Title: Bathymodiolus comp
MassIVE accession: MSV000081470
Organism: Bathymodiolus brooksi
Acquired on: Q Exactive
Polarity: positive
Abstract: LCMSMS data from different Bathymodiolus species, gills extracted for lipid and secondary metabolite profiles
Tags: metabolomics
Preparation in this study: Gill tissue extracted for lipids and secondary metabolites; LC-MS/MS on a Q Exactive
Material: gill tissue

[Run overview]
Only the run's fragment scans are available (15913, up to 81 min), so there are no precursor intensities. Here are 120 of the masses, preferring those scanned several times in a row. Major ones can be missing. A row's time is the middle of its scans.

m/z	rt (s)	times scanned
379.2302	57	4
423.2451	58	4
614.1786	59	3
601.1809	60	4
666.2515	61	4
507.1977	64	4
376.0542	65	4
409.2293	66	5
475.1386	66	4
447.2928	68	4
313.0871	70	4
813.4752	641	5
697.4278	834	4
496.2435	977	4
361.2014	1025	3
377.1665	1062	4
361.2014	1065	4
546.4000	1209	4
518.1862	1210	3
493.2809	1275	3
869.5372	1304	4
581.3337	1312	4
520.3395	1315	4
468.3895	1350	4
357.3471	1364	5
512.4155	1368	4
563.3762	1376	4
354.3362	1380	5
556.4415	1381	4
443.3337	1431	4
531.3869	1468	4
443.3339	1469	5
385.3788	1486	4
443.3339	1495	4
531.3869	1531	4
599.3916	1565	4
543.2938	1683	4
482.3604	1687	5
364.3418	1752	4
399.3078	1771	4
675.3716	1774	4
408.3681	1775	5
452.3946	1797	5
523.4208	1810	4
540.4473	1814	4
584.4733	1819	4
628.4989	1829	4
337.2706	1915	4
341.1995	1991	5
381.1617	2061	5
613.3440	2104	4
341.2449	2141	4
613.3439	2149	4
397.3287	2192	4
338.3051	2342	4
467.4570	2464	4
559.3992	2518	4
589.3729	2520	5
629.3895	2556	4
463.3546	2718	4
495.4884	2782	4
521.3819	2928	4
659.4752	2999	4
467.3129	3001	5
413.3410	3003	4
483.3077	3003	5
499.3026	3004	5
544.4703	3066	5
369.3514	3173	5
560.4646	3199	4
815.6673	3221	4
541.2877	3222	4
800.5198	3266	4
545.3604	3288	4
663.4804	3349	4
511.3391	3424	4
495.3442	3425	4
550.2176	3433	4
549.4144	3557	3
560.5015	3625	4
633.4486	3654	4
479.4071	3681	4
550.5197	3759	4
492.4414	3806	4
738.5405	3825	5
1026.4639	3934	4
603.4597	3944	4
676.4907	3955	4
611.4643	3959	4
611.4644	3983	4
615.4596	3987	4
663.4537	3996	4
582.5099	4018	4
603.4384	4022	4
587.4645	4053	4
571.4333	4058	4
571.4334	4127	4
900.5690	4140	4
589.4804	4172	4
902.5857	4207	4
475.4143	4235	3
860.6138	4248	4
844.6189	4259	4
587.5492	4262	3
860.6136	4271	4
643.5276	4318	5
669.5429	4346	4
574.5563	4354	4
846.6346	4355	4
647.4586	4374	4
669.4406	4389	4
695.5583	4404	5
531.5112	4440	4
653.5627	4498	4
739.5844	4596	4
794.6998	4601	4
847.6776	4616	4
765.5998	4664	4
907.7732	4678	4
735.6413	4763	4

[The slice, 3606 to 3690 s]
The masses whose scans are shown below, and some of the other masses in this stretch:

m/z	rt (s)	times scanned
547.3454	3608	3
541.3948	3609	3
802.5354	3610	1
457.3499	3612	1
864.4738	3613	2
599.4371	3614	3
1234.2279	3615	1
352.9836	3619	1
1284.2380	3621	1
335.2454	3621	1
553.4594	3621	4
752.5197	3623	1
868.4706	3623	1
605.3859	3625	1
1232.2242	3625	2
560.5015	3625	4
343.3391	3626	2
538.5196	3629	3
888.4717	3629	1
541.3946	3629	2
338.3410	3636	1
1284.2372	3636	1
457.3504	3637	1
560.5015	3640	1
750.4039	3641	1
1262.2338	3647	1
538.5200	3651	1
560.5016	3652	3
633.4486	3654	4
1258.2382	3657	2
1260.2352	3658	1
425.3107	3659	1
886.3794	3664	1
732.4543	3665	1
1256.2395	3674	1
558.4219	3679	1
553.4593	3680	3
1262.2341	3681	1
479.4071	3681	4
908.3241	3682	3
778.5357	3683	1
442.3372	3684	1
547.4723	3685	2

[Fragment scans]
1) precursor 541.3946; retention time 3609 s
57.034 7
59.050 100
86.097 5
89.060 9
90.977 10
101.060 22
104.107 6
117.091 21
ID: [M+H]+ of C27H56O10, probably PPG (9), CC(O)COC(C)COC(C)COC(C)COC(C)COC(C)COC(C)COC(C)COC(C)CO.
Peak formulas, by exact mass: 57.034 C3H5O+; 59.050 C3H7O+; 89.060 C4H9O2+ from *COC(C)CO; 101.060 C5H9O2+; 117.091 C6H13O2+
Structure candidates for C27H56O10 [M+H]+, most likely first: PPG (9), CC(O)COC(C)COC(C)COC(C)COC(C)COC(C)COC(C)COC(C)COC(C)CO: 71%; other: 29%

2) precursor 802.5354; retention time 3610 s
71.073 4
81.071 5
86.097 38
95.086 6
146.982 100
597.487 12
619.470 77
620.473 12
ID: Tentative composition C44H78NNaO8P+. Likely class: Glycerophospholipids.
Peak formulas, by exact mass: 81.071 C6H9+; 86.097 C5H12N+; 95.086 C7H11+; 146.982 C2H5NaO4P+

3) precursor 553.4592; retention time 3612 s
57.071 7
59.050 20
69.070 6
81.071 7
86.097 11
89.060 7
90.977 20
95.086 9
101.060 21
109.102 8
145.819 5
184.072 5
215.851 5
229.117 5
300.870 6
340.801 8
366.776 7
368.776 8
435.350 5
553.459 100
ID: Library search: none. Formula: undetermined. By mass alone: 109.102 C8H13+, 101.060 C5H9O2+, 95.086 C7H11+, 89.060 C4H9O2+, 86.097 C5H12N+, 81.071 C6H9+, 69.070 C5H9+.

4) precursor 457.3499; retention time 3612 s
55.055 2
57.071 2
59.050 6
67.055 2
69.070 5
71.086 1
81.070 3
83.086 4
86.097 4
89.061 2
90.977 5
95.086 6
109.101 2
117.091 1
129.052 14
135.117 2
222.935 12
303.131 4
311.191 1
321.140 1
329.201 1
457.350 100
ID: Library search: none. Formula: undetermined. By mass alone: 135.117 C10H15+, 117.091 C6H13O2+, 109.101 C8H13+, 95.086 C7H11+, 83.086 C6H11+, 81.070 C6H9+, 71.086 C5H11+, 69.070 C5H9+, 67.055 C5H7+, 57.071 C4H9+.

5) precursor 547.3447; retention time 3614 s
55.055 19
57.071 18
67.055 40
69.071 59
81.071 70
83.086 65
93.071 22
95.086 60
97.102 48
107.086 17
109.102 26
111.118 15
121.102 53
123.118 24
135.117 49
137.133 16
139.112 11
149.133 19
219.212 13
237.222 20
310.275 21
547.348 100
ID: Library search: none. Formula: undetermined. By mass alone: 149.133 C11H17+, 139.112 C9H15O+, 137.133 C10H17+, 135.117 C10H15+, 123.118 C9H15+, 121.102 C9H13+, 111.118 C8H15+, 107.086 C8H11+.

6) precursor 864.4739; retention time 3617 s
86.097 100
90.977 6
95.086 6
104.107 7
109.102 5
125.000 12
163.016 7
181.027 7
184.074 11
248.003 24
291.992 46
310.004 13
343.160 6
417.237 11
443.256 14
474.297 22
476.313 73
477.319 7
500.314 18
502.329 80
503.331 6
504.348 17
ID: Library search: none. Formula: undetermined. By mass alone: 109.102 C8H13+, 104.107 C5H14NO+, 95.086 C7H11+, 86.097 C5H12N+.

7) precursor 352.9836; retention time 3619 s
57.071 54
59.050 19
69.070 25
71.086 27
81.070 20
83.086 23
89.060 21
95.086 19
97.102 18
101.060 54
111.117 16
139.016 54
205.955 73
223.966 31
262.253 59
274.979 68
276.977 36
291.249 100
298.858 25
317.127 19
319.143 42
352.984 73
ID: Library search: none. Formula: undetermined. By mass alone: 111.117 C8H15+, 101.060 C5H9O2+, 97.102 C7H13+, 95.086 C7H11+, 89.060 C4H9O2+, 83.086 C6H11+, 81.070 C6H9+, 71.086 C5H11+, 69.070 C5H9+, 59.050 C3H7O+.

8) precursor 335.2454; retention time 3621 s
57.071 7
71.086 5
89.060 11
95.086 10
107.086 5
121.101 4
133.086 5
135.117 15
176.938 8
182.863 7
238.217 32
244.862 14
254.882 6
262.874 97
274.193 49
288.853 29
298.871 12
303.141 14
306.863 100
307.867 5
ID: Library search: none. Formula: undetermined. By mass alone: 135.117 C10H15+, 133.086 C6H13O3+, 107.086 C8H11+, 95.086 C7H11+, 89.060 C4H9O2+.

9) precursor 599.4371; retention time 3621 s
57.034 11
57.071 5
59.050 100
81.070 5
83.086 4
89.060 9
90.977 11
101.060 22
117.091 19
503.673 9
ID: [M+H]+ of C30H62O11; a weak lead is CC(O)COC(C)COC(C)COC(C)COC(C)COCC(C)OCC(C)OCC(C)OCC(C)OCC(C)O or something close to it.
Peak formulas, by exact mass: 57.034 C3H5O+; 57.071 C4H9+; 59.050 C3H7O+; 81.070 C6H9+; 83.086 C6H11+; 89.060 C4H9O2+; 101.060 C5H9O2+; 117.091 C6H13O2+

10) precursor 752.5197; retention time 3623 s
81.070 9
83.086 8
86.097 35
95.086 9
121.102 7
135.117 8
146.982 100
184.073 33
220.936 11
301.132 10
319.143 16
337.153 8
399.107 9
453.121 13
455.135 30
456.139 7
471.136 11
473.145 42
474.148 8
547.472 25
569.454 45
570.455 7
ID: Ion C40H76NNaO8P+, likely [M+Na]+ of C40H76NO8P; structure open. Likely class: Glycerophospholipids.
Peak formulas, by exact mass: 81.070 C6H9+; 83.086 C6H11+; 86.097 C5H12N+; 95.086 C7H11+; 121.102 C9H13+; 135.117 C10H15+; 146.982 C2H5NaO4P+; 319.143 C16H25NaO3P+

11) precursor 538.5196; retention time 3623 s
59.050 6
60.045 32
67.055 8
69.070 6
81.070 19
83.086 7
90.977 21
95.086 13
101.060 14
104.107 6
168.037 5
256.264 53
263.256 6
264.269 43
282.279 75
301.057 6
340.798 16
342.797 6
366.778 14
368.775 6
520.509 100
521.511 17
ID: ceramide; Cer 18:1;O2/16:0; C34H67NO3; [M+H]+.
Peak formulas, by exact mass: 59.050 C3H7O+; 60.045 C2H6NO+; 67.055 C5H7+; 69.070 C5H9+; 81.070 C6H9+; 83.086 C6H11+; 95.086 C7H11+; 101.060 C5H9O2+; 256.264 C16H34NO+; 264.269 C18H34N+; 282.279 C18H36NO+; 520.509 C34H66NO2+

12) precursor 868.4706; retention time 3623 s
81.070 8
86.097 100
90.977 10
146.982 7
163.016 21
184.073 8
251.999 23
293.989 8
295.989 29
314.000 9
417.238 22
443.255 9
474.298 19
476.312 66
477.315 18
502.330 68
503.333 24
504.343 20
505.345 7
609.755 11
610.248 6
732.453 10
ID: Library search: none. Formula: undetermined. By mass alone: 86.097 C5H12N+, 81.070 C6H9+.

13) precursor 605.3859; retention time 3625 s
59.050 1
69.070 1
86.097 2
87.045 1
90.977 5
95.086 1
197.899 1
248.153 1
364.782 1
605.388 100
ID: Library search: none. Formula: undetermined. By mass alone: 95.086 C7H11+, 87.045 C4H7O2+, 86.097 C5H12N+, 69.070 C5H9+.

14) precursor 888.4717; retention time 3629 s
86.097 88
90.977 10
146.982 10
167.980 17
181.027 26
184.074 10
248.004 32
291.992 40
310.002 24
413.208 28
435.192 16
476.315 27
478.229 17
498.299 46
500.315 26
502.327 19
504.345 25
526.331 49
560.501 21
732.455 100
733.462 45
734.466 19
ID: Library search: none. Formula: undetermined. By mass alone: 86.097 C5H12N+.

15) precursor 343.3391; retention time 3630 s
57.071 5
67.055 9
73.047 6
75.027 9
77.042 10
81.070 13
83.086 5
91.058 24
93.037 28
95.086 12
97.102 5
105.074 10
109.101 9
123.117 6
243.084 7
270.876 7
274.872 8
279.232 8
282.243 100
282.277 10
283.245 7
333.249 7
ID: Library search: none. Formula: undetermined. By mass alone: 123.117 C9H15+, 109.101 C8H13+, 95.086 C7H11+, 81.070 C6H9+, 67.055 C5H7+.

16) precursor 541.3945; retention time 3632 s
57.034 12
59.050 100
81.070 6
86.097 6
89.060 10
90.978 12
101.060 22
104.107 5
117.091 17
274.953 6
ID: [M+H]+ of C27H56O10, probably PPG (9), CC(O)COC(C)COC(C)COC(C)COC(C)COC(C)COC(C)COC(C)COC(C)CO. Likely class: Organooxygen compounds.
Peak formulas, by exact mass: 57.034 C3H5O+; 59.050 C3H7O+; 81.070 C6H9+; 89.060 C4H9O2+ from *COC(C)CO; 101.060 C5H9O2+; 117.091 C6H13O2+
Structure candidates for C27H56O10 [M+H]+, most likely first: PPG (9), CC(O)COC(C)COC(C)COC(C)COC(C)COC(C)COC(C)COC(C)COC(C)CO: 71%; other: 29%

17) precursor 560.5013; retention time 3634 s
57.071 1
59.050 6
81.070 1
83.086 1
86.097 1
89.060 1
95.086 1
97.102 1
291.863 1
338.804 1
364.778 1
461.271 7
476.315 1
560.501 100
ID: Comes out with scan 11, and together they fit one molecule, C34H67NO3, as [M+H]+ there and [M+Na]+ here. So this ion is probably C34H67NNaO3+.
Peak formulas, by exact mass: 57.071 C4H9+; 59.050 C3H7O+; 81.070 C6H9+; 83.086 C6H11+; 86.097 C5H12N+; 95.086 C7H11+; 97.102 C7H13+; 560.501 precursor

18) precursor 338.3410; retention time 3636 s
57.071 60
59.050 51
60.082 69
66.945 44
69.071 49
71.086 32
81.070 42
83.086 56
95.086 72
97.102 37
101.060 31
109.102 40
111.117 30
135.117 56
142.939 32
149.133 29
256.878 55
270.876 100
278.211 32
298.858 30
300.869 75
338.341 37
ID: Composition C22H44NO+; not identified further.
Peak formulas, by exact mass: 57.071 C4H9+; 59.050 C3H7O+; 60.082 C3H10N+; 69.071 C5H9+; 71.086 C5H11+; 81.070 C6H9+; 83.086 C6H11+; 95.086 C7H11+; 97.102 C7H13+; 109.102 C8H13+; 111.117 C8H15+; 135.117 C10H15+; 149.133 C11H17+; 338.341 precursor

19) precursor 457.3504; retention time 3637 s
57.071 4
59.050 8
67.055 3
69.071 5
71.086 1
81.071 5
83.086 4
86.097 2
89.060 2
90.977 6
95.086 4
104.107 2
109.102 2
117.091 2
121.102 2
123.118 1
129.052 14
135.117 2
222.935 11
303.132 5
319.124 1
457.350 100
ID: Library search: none. Formula: undetermined. By mass alone: 135.117 C10H15+, 123.118 C9H15+, 121.102 C9H13+, 117.091 C6H13O2+, 109.102 C8H13+, 104.107 C5H14NO+, 95.086 C7H11+, 89.060 C4H9O2+, 86.097 C5H12N+, 83.086 C6H11+, 81.071 C6H9+, 71.086 C5H11+, 57.071 C4H9+.

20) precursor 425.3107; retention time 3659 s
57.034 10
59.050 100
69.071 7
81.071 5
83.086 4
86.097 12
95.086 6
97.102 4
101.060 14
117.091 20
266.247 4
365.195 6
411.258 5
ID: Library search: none. Formula: undetermined. By mass alone: 117.091 C6H13O2+, 101.060 C5H9O2+, 95.086 C7H11+, 86.097 C5H12N+, 81.071 C6H9+, 69.071 C5H9+.

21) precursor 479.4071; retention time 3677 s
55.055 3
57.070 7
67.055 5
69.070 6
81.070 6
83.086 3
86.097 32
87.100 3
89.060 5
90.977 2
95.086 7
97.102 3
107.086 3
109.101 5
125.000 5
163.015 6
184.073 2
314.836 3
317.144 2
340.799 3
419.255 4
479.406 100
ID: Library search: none. Formula: undetermined. By mass alone: 109.101 C8H13+, 107.086 C8H11+, 97.102 C7H13+, 95.086 C7H11+, 89.060 C4H9O2+, 86.097 C5H12N+, 83.086 C6H11+, 81.070 C6H9+, 69.070 C5H9+, 57.070 C4H9+.

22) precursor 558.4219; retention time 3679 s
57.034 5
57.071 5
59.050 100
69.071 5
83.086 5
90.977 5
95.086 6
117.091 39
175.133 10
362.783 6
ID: [M+NH4]+ of C27H56O10; probably PPG (9), CC(O)COC(C)COC(C)COC(C)COC(C)COC(C)COC(C)COC(C)COC(C)CO or a near isomer. Likely class: Organooxygen compounds.
Peak formulas, by exact mass: 57.034 C3H5O+; 57.071 C4H9+; 59.050 C3H7O+; 69.071 C5H9+; 83.086 C6H11+; 95.086 C7H11+; 117.091 C6H13O2+; 175.133 C9H19O3+
Structure candidates for C27H56O10 [M+NH4]+, most likely first: PPG (9), CC(O)COC(C)COC(C)COC(C)COC(C)COC(C)COC(C)COC(C)COC(C)CO: 47%; other: 53%

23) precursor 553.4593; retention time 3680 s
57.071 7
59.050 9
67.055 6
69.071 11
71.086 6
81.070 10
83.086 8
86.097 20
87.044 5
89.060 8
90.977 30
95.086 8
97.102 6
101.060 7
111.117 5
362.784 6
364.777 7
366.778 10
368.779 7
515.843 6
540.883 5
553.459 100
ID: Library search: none. Formula: undetermined. By mass alone: 111.117 C8H15+, 101.060 C5H9O2+, 95.086 C7H11+, 89.060 C4H9O2+, 87.044 C4H7O2+, 86.097 C5H12N+, 83.086 C6H11+, 81.070 C6H9+, 71.086 C5H11+, 69.071 C5H9+, 67.055 C5H7+.

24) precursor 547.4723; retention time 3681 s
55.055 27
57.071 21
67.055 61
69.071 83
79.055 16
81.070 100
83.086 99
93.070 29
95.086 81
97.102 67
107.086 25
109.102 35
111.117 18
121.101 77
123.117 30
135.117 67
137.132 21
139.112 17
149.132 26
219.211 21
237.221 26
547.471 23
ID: Ion C35H63O4+, likely [M+H-H2O]+ of C35H64O5; structure open. Likely class: Glycerolipids.
Peak formulas, by exact mass: 55.055 C4H7+; 57.071 C4H9+; 67.055 C5H7+; 69.071 C5H9+; 79.055 C6H7+; 81.070 C6H9+; 83.086 C6H11+; 93.070 C7H9+; 95.086 C7H11+; 97.102 C7H13+; 107.086 C8H11+; 109.102 C8H13+; 111.117 C8H15+; 121.101 C9H13+; 123.117 C9H15+; 135.117 C10H15+; 137.132 C10H17+; 139.112 C9H15O+; 149.132 C11H17+; 219.211 C16H27+; 237.221 C16H29O+; 547.471 precursor

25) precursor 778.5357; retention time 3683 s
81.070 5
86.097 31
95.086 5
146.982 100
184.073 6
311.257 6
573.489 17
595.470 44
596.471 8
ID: Ion C42H78NNaO8P+, likely [M+Na]+ of C42H78NO8P; structure open. Likely class: Glycerophospholipids.
Peak formulas, by exact mass: 81.070 C6H9+; 86.097 C5H12N+; 95.086 C7H11+; 146.982 C2H5NaO4P+; 311.257 C17H36NaO3+

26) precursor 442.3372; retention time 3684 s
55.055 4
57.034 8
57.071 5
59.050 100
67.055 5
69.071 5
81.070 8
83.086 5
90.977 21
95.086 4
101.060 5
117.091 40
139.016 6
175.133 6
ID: PPG (7), CC(O)COC(C)COC(C)COC(C)COC(C)COC(C)COC(C)CO or a close isomer (C21H44O8, [M+NH4]+). Likely class: Organooxygen compounds.
Peak formulas, by exact mass: 55.055 C4H7+; 57.034 C3H5O+; 57.071 C4H9+; 59.050 C3H7O+; 67.055 C5H7+; 69.071 C5H9+; 81.070 C6H9+; 83.086 C6H11+; 95.086 C7H11+; 101.060 C5H9O2+; 117.091 C6H13O2+; 175.133 C9H19O3+
Structure candidates for C21H44O8 [M+NH4]+, most likely first: PPG (7), CC(O)COC(C)COC(C)COC(C)COC(C)COC(C)COC(C)CO: 33%; CC(O)COCC(C)OCC(C)OCC(C)OCC(C)OCC(C)OCC(C)O: 6%; other: 61%

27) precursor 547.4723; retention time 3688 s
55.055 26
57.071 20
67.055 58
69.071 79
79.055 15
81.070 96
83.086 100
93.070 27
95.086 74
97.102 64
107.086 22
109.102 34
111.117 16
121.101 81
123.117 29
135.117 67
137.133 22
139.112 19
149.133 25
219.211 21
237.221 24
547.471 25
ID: Composition C35H63O4+; not identified further. Likely class: Glycerolipids.
Peak formulas, by exact mass: 55.055 C4H7+; 57.071 C4H9+; 67.055 C5H7+; 69.071 C5H9+; 79.055 C6H7+; 81.070 C6H9+; 83.086 C6H11+; 93.070 C7H9+; 95.086 C7H11+; 97.102 C7H13+; 107.086 C8H11+; 109.102 C8H13+; 111.117 C8H15+; 121.101 C9H13+; 123.117 C9H15+; 135.117 C10H15+; 137.133 C10H17+; 139.112 C9H15O+; 149.133 C11H17+; 219.211 C16H27+; 237.221 C16H29O+; 547.471 precursor

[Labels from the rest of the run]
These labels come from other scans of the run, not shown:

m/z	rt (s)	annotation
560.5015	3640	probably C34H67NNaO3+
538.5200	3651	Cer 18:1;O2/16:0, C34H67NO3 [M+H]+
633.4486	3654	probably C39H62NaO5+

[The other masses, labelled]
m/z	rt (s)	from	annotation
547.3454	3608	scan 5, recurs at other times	unknown (perhaps background, or a peak's tail)
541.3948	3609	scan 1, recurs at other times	likely PPG (9), C27H56O10 [M+H]+, usually a lab contaminant (perhaps background, or a peak's tail)
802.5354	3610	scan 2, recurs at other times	tentatively C44H78NNaO8P+ (perhaps background, or a peak's tail)
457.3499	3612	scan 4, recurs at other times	unknown (perhaps background, or a peak's tail)
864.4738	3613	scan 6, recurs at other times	unknown (perhaps background, or a peak's tail)
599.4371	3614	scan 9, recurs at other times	tentatively CC(O)COC(C)COC(C)COC(C)COC(C)COCC(C)OCC(C)OCC(C)OCC(C)OCC(C)O or an isomer, C30H62O11 [M+H]+, usually a lab contaminant (perhaps background, or a peak's tail)
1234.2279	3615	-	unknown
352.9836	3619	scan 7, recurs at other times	unknown (perhaps background, or a peak's tail)
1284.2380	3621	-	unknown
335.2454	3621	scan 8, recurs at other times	unknown (perhaps background, or a peak's tail)
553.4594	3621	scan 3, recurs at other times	unknown (perhaps background, or a peak's tail)
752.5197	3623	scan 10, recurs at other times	probably C40H76NO8P [M+Na]+ (perhaps background, or a peak's tail)
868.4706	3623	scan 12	unknown
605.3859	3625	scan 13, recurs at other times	unknown (perhaps background, or a peak's tail)
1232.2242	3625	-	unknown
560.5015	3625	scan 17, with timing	probably [M+Na]+ of the molecule that gives 538.5196 (Cer 18:1;O2/16:0)
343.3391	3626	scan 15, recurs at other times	unknown (perhaps background, or a peak's tail)
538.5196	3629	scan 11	Cer 18:1;O2/16:0, C34H67NO3 [M+H]+
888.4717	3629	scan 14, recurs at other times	unknown (perhaps background, or a peak's tail)
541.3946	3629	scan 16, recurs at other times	likely PPG (9), C27H56O10 [M+H]+, usually a lab contaminant (perhaps background, or a peak's tail)
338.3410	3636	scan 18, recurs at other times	C22H44NO+ (perhaps background, or a peak's tail)
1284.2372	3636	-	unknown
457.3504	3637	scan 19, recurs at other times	unknown (perhaps background, or a peak's tail)
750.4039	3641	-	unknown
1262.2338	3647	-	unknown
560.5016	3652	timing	probably [M+Na]+ of the molecule that gives 538.5200 (Cer 18:1;O2/16:0)
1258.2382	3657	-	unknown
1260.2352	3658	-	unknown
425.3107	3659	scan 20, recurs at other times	unknown (perhaps background, or a peak's tail)
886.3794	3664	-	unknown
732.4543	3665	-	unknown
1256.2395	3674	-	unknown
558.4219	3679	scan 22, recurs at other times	likely PPG (9) or an isomer, C27H56O10 [M+NH4]+, usually a lab contaminant (perhaps background, or a peak's tail)
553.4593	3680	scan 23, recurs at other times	unknown (perhaps background, or a peak's tail)
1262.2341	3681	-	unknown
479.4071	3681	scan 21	unknown
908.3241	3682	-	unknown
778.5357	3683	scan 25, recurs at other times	probably C42H78NO8P [M+Na]+ (perhaps background, or a peak's tail)
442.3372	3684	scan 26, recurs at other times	PPG (7) or an isomer, C21H44O8 [M+NH4]+, usually a lab contaminant (perhaps background, or a peak's tail)
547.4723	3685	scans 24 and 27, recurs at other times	probably C35H64O5 [M+H-H2O]+ (perhaps background, or a peak's tail)

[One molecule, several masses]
- At 3629 s, 2 masses probably come from one molecule, Cer 18:1;O2/16:0 (C34H67NO3): 538.5196 [M+H]+ and 560.5015 [M+Na]+.
- At 3651 s, 2 masses probably come from one molecule, Cer 18:1;O2/16:0 (C34H67NO3): 538.5200 [M+H]+ and 560.5016 [M+Na]+.